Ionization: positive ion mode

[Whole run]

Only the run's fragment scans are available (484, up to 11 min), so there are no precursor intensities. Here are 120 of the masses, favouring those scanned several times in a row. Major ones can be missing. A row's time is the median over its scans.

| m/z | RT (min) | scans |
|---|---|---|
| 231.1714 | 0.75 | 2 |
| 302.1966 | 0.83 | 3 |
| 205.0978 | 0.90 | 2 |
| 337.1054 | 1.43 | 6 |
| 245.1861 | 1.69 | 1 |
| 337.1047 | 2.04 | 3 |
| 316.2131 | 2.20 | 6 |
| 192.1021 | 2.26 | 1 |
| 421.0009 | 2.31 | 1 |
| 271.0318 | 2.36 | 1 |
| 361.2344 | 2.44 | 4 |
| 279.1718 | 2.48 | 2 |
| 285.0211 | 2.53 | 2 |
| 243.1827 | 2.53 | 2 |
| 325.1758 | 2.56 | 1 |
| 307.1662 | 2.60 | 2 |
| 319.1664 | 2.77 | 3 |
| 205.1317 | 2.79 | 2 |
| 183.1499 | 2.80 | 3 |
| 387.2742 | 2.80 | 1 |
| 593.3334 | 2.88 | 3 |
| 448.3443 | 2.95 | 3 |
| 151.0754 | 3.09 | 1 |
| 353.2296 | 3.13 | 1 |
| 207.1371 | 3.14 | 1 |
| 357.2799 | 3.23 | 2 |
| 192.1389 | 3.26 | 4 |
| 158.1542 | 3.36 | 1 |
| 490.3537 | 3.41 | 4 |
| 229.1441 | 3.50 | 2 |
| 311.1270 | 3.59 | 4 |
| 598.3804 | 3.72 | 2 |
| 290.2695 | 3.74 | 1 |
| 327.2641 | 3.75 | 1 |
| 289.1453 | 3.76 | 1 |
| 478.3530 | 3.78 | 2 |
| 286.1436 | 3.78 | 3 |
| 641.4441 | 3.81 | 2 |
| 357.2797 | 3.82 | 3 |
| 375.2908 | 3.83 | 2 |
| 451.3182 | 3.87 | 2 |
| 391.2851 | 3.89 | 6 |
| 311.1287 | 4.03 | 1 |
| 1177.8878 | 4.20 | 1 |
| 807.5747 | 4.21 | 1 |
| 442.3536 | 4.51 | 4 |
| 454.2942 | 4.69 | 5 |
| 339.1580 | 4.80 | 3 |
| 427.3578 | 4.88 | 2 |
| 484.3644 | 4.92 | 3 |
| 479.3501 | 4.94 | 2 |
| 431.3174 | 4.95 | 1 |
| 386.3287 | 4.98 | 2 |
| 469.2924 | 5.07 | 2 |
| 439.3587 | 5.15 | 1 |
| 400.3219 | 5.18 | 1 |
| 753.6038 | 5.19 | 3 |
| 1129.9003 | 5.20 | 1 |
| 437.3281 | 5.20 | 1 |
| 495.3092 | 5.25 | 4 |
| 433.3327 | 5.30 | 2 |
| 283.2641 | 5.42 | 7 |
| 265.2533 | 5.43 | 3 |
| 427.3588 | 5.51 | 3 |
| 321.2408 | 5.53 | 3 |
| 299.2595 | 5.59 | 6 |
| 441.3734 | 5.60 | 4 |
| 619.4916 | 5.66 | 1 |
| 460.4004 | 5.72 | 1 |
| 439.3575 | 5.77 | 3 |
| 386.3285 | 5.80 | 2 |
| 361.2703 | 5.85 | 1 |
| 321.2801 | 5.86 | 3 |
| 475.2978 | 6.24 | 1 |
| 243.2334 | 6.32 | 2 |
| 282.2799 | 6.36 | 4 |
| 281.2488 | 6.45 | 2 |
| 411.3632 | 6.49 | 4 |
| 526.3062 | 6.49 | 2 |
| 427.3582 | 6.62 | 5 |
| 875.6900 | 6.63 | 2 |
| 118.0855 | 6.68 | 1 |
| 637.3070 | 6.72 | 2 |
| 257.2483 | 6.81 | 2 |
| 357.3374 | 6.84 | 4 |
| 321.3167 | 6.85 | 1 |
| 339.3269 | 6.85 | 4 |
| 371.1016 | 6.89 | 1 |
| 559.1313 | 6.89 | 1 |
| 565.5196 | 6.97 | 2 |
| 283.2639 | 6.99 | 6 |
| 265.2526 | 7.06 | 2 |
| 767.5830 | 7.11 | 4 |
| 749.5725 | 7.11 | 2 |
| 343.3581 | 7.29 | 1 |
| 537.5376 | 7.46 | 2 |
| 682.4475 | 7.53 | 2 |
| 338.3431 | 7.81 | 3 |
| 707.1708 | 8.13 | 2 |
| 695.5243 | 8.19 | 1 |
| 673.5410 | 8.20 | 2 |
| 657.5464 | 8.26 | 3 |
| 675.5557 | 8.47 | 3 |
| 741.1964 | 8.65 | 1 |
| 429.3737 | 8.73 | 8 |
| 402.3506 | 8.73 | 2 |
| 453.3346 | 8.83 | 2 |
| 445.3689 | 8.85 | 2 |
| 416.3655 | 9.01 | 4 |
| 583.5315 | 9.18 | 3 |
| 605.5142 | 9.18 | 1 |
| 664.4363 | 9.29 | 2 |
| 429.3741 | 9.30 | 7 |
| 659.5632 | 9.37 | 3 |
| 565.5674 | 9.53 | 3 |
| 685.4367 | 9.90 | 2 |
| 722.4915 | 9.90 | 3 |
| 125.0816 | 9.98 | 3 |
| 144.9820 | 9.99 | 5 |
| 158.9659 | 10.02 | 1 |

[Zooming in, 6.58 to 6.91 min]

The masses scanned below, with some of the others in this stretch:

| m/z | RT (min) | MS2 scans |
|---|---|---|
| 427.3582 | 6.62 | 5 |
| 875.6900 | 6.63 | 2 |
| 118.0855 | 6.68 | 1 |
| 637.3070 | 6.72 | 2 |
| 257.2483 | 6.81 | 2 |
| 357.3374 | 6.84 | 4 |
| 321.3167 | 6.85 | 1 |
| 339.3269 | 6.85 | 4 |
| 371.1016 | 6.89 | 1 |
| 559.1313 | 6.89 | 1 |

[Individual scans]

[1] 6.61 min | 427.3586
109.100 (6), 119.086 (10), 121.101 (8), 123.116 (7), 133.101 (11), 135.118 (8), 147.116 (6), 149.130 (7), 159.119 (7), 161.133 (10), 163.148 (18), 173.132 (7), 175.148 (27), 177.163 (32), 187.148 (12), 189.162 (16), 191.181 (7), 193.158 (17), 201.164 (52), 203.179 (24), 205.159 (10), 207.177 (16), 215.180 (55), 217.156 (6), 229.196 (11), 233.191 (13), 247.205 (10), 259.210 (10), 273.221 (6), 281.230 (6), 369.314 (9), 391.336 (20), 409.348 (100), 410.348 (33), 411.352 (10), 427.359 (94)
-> The ion is C29H47O2+. Confidence 1.00.

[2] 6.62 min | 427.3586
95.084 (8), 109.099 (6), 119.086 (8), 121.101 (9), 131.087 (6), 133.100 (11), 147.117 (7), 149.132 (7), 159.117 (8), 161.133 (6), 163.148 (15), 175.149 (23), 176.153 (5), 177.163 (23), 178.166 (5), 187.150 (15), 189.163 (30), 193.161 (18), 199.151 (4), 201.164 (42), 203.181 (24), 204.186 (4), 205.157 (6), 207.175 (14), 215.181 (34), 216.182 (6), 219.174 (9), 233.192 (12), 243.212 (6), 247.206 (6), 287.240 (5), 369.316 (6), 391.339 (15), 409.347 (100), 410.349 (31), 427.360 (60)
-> Neutral losses: H2O to 409.347, 2 H2O to 391.339. Low-mass fragments fit 163.148 C12H19+, 159.117 C12H15+, 133.100 C10H13+, 121.101 C9H13+, 119.086 C9H11+.

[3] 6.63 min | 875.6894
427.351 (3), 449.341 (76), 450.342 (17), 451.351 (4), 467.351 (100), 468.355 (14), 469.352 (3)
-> Tentative composition C58H92NaO4+. This ion alone may not settle the call. Confidence 0.59.

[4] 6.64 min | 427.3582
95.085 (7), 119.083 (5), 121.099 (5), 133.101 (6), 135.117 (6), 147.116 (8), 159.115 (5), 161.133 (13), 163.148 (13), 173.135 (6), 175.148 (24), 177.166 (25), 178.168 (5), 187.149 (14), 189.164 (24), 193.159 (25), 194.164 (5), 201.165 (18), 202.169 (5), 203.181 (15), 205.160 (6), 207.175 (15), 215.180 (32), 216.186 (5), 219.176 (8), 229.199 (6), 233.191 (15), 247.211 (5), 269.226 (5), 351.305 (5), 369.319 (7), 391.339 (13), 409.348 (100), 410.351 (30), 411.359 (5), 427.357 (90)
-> Fragments: 409.348 C29H45O+, 215.180 C16H23+. Ion C29H47O2+, likely [M+H]+ of C29H46O2; structure open. Confidence 0.79.

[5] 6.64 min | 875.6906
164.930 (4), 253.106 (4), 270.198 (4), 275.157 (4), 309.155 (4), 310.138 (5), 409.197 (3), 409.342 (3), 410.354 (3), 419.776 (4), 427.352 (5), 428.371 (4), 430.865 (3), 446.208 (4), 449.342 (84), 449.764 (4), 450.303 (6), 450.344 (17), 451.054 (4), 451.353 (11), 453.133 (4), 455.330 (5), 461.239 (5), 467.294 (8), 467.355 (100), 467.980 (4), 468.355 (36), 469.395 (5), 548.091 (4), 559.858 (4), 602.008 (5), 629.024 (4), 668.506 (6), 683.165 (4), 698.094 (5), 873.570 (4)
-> Comes out with scan 4, and together they fit one molecule, C29H46O2, as [M+H]+ there and [2M+Na]+ here. So this ion is probably C58H92NaO4+.

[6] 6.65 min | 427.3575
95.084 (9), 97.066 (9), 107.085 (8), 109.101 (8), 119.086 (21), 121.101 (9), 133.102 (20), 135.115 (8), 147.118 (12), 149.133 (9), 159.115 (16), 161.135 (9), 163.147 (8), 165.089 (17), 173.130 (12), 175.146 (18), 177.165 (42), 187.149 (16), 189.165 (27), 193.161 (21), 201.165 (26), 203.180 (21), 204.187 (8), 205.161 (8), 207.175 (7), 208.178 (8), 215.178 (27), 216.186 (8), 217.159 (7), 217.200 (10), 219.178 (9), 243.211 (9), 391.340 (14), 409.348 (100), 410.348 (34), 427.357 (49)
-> The ion is C29H47O2+. A better scan would help confirm this.

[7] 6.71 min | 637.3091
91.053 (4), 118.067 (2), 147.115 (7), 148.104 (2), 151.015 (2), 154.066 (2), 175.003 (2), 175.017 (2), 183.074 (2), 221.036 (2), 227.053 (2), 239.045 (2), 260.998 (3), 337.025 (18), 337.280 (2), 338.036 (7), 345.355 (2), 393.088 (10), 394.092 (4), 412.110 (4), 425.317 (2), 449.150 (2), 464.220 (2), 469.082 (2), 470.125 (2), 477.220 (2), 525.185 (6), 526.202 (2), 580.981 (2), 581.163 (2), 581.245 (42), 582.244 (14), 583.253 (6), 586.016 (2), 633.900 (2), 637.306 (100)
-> Ion C33H51O8P2+, likely [M+H]+ of C33H50O8P2; structure open. A better scan would help confirm this. Confidence 0.71.
Structure candidates for C33H50O8P2 [M+H]+, most likely first: 0.30 CC(C)(C)c1ccc(OP2(=O)OCC3(CO2)COP(=O)(Oc2ccc(C(C)(C)C)cc2C(C)(C)C)OC3)c(C(C)(C)C)c1; 0.70 something else

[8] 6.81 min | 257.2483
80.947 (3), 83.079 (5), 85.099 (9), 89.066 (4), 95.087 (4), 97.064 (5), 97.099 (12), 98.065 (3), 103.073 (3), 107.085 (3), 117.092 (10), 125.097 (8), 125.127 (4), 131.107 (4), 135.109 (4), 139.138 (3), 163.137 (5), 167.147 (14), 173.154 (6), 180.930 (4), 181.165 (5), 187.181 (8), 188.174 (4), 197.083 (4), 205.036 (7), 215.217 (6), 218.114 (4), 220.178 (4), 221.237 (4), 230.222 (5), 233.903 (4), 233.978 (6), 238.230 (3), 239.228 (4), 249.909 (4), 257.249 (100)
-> Peaks explained: 173.154 C10H21O2+, 125.097 C8H13O+, 117.092 C6H13O2+. Tentative composition C16H33O2+.

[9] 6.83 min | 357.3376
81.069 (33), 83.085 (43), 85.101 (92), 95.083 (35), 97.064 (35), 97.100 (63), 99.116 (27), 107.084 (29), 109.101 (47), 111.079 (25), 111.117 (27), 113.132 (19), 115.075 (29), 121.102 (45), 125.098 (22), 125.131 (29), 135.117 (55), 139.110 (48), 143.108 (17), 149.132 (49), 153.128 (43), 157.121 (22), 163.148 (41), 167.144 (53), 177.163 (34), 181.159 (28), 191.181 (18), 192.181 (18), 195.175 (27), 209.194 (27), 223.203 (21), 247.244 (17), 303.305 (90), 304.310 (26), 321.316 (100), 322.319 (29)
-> Level 3: related to the [M+H]+ ion of 16-hydroxypalmitic acid, O=C(O)CCCCCCCCCCCCCCCO, with +C6H12 (+84.0939 Da). 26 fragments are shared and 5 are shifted. Ion C22H45O3+, neutral C22H44O3. The scaffold is a hypothesis.

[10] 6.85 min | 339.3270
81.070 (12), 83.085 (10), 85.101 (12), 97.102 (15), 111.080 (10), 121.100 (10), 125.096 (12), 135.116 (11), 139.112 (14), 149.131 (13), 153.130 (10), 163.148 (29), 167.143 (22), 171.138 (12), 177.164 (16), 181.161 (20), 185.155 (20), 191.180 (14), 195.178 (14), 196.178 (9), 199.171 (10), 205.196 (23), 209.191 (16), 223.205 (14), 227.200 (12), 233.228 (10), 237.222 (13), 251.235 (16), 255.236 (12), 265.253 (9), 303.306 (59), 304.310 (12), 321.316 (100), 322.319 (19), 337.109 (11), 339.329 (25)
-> Elutes with scan 9, and the two masses fit one molecule, C22H44O3, as [M+H]+ there and [M+H-H2O]+ here. So this ion is probably C22H43O2+.

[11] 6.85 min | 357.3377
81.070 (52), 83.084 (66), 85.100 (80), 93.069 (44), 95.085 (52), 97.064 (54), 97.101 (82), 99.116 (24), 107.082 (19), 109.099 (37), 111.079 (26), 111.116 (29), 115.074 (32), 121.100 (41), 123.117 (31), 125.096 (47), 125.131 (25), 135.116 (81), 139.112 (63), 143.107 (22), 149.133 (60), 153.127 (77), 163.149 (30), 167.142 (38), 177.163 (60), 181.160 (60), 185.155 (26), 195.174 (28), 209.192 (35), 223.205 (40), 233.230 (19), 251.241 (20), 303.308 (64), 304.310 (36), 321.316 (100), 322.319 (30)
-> Fragments: 321.316 C22H41O+, 153.127 C10H17O+, 135.116 C10H15+, 97.101 C7H13+, 85.100 C6H13+, 83.084 C6H11+. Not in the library, but it fragments like FA 22:1 offset by +18.0106 = +H2O. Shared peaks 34, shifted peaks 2. Ion formula C22H45O3+. The scaffold is a hypothesis.

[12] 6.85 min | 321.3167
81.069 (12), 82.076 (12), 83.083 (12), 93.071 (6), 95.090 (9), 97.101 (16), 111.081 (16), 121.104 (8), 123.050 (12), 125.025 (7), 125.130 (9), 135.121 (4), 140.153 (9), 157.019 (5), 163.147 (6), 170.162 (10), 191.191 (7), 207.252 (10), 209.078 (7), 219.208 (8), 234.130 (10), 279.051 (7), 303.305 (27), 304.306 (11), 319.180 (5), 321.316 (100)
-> Comes out with scan 9, and the two masses fit one molecule, C22H44O3, as [M+H]+ there and [M+H-2H2O]+ here. That would make the ion C22H41O+.

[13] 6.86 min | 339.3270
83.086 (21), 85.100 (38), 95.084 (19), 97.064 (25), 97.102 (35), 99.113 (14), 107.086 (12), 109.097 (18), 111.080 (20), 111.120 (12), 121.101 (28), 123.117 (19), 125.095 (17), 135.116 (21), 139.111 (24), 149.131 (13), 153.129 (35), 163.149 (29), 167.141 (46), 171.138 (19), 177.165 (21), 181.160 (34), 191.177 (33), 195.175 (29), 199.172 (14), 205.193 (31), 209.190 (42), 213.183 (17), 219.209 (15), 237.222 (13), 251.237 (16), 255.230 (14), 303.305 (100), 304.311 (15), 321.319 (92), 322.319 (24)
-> Comes out with scan 9, and the two masses fit one molecule, C22H44O3, as [M+H]+ there and [M+H-H2O]+ here. That would make the ion C22H43O2+.

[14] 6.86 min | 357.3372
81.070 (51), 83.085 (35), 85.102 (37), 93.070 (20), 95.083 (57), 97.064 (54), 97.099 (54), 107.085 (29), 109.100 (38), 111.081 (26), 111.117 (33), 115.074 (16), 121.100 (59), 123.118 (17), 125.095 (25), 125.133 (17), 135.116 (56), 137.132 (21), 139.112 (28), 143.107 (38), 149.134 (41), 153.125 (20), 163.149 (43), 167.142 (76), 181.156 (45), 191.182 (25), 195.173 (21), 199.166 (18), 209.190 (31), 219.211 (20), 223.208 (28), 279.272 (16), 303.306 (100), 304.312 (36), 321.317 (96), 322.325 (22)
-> Assigned ions: 321.317 C22H41O+, 303.306 C22H39+, 167.142 C11H19O+. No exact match. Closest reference: 16-hydroxypalmitic acid, O=C(O)CCCCCCCCCCCCCCCO ([M+H]+ 273.2424), shifted by +84.0939 (+C6H12). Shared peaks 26, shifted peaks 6. That gives C22H44O3 ([M+H]+). The link is tentative.

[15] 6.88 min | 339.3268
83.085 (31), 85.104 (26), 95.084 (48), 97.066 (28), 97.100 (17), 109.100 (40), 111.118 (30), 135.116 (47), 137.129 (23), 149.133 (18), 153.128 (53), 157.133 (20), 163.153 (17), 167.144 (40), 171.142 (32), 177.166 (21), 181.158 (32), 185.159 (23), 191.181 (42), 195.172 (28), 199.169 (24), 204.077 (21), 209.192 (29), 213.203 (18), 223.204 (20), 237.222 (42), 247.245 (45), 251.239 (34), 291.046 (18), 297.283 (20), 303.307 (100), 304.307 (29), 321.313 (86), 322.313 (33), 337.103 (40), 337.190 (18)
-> Comes out with scan 9, and together they fit one molecule, C22H44O3, as [M+H]+ there and [M+H-H2O]+ here. So this ion is probably C22H43O2+.

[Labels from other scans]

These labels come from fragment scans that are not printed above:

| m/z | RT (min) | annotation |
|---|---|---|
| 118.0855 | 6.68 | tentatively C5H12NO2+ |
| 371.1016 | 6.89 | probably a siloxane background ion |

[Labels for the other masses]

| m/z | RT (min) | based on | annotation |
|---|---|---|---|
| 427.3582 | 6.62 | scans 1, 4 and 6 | probably C29H46O2 [M+H]+ |
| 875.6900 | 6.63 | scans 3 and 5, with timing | probably [2M+Na]+ of the molecule that gives 427.3582 (C29H46O2) |
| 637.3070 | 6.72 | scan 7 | probably C33H50O8P2 [M+H]+ |
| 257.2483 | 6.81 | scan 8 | tentatively C16H33O2+ |
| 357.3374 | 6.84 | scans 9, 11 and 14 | probably C22H44O3 [M+H]+ |
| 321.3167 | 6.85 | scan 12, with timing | probably [M+H-2H2O]+ of the molecule that gives 357.3374 (C22H44O3) |
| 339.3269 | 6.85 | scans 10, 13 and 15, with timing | probably [M+H-H2O]+ of the molecule that gives 357.3374 (C22H44O3) |
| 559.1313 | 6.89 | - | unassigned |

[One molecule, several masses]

- At 6.62 min, 2 masses probably come from one molecule, C29H46O2: 427.3582 [M+H]+ and 875.6900 [2M+Na]+.
- At 6.84 min, 3 masses probably come from one molecule, C22H44O3: 357.3374 [M+H]+, 339.3269 [M+H-H2O]+ and 321.3167 [M+H-2H2O]+.